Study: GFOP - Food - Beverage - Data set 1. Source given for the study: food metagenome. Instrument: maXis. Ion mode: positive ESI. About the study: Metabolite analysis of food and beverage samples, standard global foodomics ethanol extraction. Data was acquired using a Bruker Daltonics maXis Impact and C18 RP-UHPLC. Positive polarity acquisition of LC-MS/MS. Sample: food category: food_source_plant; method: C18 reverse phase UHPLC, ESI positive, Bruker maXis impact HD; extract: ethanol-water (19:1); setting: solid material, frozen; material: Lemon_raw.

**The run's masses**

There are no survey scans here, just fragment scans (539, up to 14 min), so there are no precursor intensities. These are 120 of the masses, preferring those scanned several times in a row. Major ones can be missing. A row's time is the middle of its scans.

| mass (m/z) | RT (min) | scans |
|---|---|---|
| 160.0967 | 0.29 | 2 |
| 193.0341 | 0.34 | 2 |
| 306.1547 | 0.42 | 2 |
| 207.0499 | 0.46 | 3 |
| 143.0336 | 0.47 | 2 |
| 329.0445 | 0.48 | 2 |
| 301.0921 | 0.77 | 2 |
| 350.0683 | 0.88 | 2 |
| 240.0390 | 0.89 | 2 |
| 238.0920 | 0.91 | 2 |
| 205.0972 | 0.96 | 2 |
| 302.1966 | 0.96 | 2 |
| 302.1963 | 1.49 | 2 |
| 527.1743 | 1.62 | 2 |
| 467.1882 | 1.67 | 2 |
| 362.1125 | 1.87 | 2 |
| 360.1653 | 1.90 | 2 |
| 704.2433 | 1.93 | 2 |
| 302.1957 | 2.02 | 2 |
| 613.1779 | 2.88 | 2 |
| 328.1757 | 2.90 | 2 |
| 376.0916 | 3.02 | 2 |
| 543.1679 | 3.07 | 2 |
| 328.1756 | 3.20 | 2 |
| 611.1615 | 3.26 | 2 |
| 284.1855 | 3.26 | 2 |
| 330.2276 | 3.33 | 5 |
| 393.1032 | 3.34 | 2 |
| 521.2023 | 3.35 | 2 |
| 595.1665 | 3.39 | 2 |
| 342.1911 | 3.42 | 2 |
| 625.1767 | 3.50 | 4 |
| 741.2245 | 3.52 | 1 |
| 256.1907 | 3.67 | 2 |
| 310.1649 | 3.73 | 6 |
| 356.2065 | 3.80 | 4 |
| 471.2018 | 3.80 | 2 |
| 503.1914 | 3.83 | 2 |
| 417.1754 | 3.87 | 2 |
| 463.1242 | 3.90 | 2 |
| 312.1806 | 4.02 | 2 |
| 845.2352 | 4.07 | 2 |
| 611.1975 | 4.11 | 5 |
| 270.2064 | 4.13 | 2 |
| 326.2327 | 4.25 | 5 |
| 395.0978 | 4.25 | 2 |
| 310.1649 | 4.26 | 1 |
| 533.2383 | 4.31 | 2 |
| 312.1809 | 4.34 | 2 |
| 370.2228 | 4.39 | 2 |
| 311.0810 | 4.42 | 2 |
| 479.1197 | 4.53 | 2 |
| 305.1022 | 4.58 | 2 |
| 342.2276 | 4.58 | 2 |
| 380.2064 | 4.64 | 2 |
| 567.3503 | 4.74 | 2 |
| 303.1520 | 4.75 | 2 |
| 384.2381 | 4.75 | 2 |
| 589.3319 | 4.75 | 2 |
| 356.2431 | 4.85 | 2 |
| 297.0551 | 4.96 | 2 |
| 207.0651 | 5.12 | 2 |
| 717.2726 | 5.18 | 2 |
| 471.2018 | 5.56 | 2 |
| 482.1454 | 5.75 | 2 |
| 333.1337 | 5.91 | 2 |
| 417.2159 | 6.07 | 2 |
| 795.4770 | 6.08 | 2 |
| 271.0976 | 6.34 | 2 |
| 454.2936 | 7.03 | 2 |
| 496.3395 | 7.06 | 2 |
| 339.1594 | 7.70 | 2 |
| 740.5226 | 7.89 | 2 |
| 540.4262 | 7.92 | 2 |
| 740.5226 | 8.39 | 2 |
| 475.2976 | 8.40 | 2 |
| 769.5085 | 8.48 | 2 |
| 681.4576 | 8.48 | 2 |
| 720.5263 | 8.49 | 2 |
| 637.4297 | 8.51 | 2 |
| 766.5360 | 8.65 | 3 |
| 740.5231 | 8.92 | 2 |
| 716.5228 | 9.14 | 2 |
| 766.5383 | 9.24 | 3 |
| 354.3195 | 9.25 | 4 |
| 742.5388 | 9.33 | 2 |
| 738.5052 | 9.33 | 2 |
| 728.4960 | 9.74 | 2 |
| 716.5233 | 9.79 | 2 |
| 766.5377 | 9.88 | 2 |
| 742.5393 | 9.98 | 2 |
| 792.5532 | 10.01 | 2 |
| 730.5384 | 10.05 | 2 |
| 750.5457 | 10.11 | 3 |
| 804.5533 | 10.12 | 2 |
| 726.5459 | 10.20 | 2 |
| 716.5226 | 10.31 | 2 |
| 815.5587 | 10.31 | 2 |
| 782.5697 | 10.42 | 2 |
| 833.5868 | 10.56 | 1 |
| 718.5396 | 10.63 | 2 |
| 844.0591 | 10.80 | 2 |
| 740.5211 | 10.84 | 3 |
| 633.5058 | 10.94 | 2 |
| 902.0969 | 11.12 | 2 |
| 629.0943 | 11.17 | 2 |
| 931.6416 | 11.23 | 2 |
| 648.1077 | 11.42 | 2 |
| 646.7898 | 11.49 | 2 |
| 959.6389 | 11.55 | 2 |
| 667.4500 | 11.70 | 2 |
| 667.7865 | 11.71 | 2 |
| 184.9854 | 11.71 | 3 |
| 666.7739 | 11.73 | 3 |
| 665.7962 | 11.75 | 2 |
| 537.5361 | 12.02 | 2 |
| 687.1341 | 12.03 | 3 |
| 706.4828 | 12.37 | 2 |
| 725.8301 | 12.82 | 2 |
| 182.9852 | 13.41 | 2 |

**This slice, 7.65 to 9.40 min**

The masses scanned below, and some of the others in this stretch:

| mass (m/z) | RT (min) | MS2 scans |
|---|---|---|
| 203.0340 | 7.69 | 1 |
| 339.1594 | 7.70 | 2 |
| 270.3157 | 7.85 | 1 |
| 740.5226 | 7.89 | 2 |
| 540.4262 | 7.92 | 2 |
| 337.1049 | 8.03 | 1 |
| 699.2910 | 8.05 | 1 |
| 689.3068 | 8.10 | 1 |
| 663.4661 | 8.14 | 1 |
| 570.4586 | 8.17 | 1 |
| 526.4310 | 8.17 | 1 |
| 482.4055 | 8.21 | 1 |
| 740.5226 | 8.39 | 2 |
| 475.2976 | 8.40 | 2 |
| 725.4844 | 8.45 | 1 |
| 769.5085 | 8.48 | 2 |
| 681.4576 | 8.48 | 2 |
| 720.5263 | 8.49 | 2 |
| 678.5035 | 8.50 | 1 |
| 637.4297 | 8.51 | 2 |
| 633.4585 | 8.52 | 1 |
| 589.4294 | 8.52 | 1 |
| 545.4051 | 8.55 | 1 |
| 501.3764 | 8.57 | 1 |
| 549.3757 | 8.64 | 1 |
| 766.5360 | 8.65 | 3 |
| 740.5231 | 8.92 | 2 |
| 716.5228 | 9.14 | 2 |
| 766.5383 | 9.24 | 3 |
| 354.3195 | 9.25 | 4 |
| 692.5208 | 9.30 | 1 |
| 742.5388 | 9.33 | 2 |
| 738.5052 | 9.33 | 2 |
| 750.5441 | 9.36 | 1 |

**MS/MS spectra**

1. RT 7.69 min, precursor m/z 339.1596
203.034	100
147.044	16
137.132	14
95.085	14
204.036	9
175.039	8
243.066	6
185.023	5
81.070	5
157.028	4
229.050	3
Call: [M+H]+ of C21H22O4; probably 8-geranyloxypsoralen, CC(C)=CCCC(C)=CCOc1c2occc2cc2ccc(=O)oc12 or a near isomer. Class: Coumarins and derivatives.
Structure candidates for C21H22O4 [M+H]+, most likely first: 8-geranyloxypsoralen, CC(C)=CCCC(C)=CCOc1c2occc2cc2ccc(=O)oc12 0.26; CC1=C(COc2c3occc3cc3ccc(=O)oc23)CC(C)(C)CC1 0.08; something else 0.66
Assigned peaks: 81.070 C6H9+; 95.085 C7H11+; 137.132 C10H17+; 147.044 C9H7O2+; 175.039 C10H7O3+; 203.034 C11H7O4+

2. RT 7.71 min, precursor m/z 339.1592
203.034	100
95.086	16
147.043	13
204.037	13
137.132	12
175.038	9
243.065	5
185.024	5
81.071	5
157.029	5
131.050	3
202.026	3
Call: [M+H]+ of C21H22O4; probably 8-geranyloxypsoralen, CC(C)=CCCC(C)=CCOc1c2occc2cc2ccc(=O)oc12 or a near isomer. Class: Coumarins and derivatives.
Structure candidates for C21H22O4 [M+H]+, most likely first: 8-geranyloxypsoralen, CC(C)=CCCC(C)=CCOc1c2occc2cc2ccc(=O)oc12 0.26; CC1=C(COc2c3occc3cc3ccc(=O)oc23)CC(C)(C)CC1 0.08; something else 0.66
Assigned peaks: 95.086 C7H11+; 137.132 C10H17+; 147.043 C9H7O2+; 175.038 C10H7O3+; 203.034 C11H7O4+; 243.065 C14H11O4+

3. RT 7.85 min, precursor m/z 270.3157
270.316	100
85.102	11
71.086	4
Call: The ion is C18H40N+.

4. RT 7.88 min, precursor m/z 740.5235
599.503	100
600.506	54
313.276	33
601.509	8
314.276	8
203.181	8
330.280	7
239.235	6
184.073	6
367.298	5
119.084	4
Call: The ion is C41H75NO8P+. Class: Glycerophospholipids.
Assigned peaks: 184.073 C5H15NO4P+; 313.276 C22H35N+•; 599.503 C39H67O4+

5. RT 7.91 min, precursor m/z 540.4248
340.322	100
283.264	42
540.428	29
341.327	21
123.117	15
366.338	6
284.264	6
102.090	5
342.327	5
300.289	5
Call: Likely formula C31H57NO6 ([M+H]+, ion C31H58NO6+). Class: Fatty Acyls.
Structure candidates for C31H57NO6 [M+H]+, most likely first: CCCCCCCCCCCCCCCC(=O)OCCN1C(C)(C)CC(OC(=O)CCC(=O)O)CC1(C)C (in silico) 0.23; something else 0.77
Assigned peaks: 123.117 C9H15+; 300.289 C18H38NO2+; 340.322 C21H42NO2+; 540.428 precursor

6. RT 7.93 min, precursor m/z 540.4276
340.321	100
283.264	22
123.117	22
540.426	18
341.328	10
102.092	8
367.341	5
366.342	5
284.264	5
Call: Likely formula C31H57NO6 ([M+H]+, ion C31H58NO6+). Class: Fatty Acyls.
Structure candidates for C31H57NO6 [M+H]+, most likely first: CCCCCCCCCCCCCCCC(=O)OCCN1C(C)(C)CC(OC(=O)CCC(=O)O)CC1(C)C (in silico) 0.23; something else 0.77
Assigned peaks: 123.117 C9H15+; 283.264 C18H35O2+; 340.321 C21H42NO2+; 540.426 precursor

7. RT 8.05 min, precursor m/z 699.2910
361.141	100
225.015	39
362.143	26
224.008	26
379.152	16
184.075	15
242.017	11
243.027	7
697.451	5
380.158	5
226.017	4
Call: The ion is C42H44NaO8+. Class: Prenol lipids.
Assigned peaks: 225.015 C11H6NaO4+; 243.027 C11H8NaO5+; 361.141 C21H22NaO4+

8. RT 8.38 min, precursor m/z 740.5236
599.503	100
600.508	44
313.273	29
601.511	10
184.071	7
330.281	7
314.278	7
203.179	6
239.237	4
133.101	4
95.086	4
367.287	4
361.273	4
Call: The ion is C41H75NO8P+. Class: Glycerophospholipids.
Assigned peaks: 133.101 C10H13+; 203.179 C15H23+; 239.237 C16H31O+; 313.273 C19H37O3+; 599.503 C39H67O4+

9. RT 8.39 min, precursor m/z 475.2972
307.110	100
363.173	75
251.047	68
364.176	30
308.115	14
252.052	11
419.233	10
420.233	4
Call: Likely formula C28H43O4P ([M+H]+, ion C28H44O4P+). Class: Organic phosphoric acids and derivatives.
Assigned peaks: 251.047 C12H12O4P+; 307.110 C16H20O4P+; 419.233 C24H36O4P+

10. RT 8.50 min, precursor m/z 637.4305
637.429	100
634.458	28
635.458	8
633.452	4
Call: Best ion formula, uncertain: C34H62NaO9+. This ion alone may not settle the call.

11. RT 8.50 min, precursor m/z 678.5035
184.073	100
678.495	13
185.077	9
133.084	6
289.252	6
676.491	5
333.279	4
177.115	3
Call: [M+H]+ of PC 28:0, C36H72NO8P.
Assigned peaks: 184.073 C5H15NO4P+; 289.252 C20H33O+; 333.279 C22H37O2+

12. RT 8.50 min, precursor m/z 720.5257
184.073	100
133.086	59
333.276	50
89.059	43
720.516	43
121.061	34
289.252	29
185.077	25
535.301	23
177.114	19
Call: Low-mass fragments fit 133.086 C6H13O3+, 89.059 C4H9O2+. Often a marker: 133.086 (polyethylene glycol unit), 89.059 (polyethylene glycol unit); isomers are possible. No confident formula. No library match.

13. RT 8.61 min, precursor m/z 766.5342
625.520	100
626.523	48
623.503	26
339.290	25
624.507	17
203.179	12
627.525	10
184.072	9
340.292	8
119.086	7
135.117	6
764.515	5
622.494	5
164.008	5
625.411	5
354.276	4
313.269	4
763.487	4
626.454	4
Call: The ion is C43H77NO8P+. Class: Glycerophospholipids.
Assigned peaks: 119.086 C9H11+; 135.117 C10H15+; 203.179 C15H23+; 339.290 C21H39O3+; 354.276 C17H41NO4P+; 622.494 C37H69NO4P+; 625.520 C41H69O4+

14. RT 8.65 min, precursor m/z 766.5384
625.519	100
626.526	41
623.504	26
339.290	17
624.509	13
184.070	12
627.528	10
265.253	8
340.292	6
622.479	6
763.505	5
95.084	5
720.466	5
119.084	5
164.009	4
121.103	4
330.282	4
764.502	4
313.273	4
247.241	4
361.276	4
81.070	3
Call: The ion is C43H77NO8P+. Class: Glycerophospholipids.
Assigned peaks: 265.253 C18H33O+; 339.290 C21H39O3+; 622.479 C33H69NO7P+; 623.504 C41H67O4+; 624.509 C37H71NO4P+; 625.519 C41H69O4+; 626.526 C37H73NO4P+

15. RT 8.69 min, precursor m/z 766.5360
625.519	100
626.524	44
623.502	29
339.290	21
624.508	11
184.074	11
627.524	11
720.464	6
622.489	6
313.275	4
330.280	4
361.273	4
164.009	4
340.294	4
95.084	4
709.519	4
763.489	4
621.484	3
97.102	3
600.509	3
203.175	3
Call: The ion is C43H77NO8P+. Class: Glycerophospholipids.
Assigned peaks: 184.074 C5H15NO4P+; 330.280 C22H36NO+; 339.290 C21H39O3+; 361.273 C23H37O3+; 625.519 C41H69O4+

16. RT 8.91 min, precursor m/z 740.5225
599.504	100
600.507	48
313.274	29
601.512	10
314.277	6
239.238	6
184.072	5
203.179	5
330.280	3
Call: The ion is C41H75NO8P+. Class: Glycerophospholipids.
Assigned peaks: 184.072 C5H15NO4P+; 203.179 C15H23+; 313.274 C19H37O3+; 599.504 C39H67O4+

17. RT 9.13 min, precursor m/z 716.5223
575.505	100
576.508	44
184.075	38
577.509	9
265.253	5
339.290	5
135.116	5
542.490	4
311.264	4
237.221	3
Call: The ion is C39H75NO8P+. Class: Glycerophospholipids.
Assigned peaks: 265.253 C18H33O+; 339.290 C21H39O3+; 575.505 C37H67O4+

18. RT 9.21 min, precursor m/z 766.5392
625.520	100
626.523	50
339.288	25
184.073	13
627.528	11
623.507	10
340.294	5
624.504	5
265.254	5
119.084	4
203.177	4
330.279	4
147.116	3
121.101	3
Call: The ion is C43H77NO8P+. Class: Glycerophospholipids.
Assigned peaks: 119.084 C9H11+; 184.073 C5H15NO4P+; 339.288 C21H39O3+; 625.520 C41H69O4+

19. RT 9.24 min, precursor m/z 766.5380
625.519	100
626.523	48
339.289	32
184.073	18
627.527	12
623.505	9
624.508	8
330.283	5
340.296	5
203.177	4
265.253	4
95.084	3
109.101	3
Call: The ion is C43H77NO8P+. Class: Glycerophospholipids.
Assigned peaks: 184.073 C5H15NO4P+; 339.289 C21H39O3+; 623.505 C41H67O4+; 625.519 C41H69O4+

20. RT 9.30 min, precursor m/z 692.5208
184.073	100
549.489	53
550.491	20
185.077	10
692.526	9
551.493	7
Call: Level 3: PC 29:0 | C37H74NO8P | [M+H]+.
Assigned peaks: 184.073 C5H15NO4P+; 549.489 C35H65O4+; 692.526 precursor

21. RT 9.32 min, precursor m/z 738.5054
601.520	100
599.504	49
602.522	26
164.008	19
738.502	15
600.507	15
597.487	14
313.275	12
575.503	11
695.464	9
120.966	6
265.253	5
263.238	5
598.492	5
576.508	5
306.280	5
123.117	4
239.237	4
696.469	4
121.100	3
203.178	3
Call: Likely formula C39H74NO8P ([M+Na]+, ion C39H74NNaO8P+). Class: Glycerophospholipids.
Assigned peaks: 164.008 C2H8NNaO4P+; 263.238 C18H31O+; 265.253 C18H33O+; 306.280 C20H36NO+; 313.275 C22H35N+•; 738.502 precursor

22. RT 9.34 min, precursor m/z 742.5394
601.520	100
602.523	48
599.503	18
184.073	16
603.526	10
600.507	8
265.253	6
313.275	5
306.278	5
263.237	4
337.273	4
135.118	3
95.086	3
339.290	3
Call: The ion is C41H77NO8P+. Class: Glycerophospholipids.
Assigned peaks: 184.073 C5H15NO4P+; 263.237 C18H31O+; 265.253 C18H33O+; 306.278 C20H36NO+; 337.273 C21H37O3+; 599.503 C39H67O4+; 601.520 C39H69O4+

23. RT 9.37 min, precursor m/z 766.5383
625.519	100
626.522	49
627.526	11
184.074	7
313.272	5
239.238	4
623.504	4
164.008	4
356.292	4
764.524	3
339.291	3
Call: The ion is C43H77NO8P+. Class: Glycerophospholipids.
Assigned peaks: 184.074 C5H15NO4P+; 313.272 C19H37O3+; 623.504 C41H67O4+; 625.519 C41H69O4+

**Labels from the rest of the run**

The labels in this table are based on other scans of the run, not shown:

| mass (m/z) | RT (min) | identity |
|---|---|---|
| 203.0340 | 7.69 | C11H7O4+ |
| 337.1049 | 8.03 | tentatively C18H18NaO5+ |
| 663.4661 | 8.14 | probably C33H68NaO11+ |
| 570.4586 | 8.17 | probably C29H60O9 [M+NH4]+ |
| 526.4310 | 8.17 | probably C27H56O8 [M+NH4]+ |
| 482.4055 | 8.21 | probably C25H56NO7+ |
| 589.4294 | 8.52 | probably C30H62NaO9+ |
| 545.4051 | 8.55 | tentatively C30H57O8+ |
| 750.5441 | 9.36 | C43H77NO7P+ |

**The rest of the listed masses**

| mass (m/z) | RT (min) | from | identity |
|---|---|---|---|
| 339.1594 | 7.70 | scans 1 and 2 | likely 8-geranyloxypsoralen or an isomer, C21H22O4 [M+H]+ |
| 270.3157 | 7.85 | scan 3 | probably C18H40N+ |
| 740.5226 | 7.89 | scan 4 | C41H75NO8P+ |
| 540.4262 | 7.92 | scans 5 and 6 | probably C31H57NO6 [M+H]+ |
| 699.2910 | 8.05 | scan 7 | C42H44NaO8+ |
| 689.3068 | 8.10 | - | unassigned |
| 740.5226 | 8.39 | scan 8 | C41H75NO8P+ |
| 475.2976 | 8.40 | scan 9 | probably C28H43O4P [M+H]+ |
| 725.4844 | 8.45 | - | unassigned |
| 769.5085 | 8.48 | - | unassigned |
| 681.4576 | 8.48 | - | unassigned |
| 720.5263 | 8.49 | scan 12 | unassigned |
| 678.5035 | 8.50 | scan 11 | PC 28:0, C36H72NO8P [M+H]+ |
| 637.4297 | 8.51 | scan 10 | tentatively C34H62NaO9+ |
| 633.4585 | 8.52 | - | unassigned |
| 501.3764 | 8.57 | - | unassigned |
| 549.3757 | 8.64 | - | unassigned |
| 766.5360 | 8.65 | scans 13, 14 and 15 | C43H77NO8P+ |
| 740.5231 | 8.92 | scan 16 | C41H75NO8P+ |
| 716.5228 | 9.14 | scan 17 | C39H75NO8P+ |
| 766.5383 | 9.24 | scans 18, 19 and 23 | C43H77NO8P+ |
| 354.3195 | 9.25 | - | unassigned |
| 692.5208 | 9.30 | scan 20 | PC 29:0, C37H74NO8P [M+H]+ |
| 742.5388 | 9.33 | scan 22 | C41H77NO8P+ |
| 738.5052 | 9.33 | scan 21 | probably C39H74NO8P [M+Na]+ |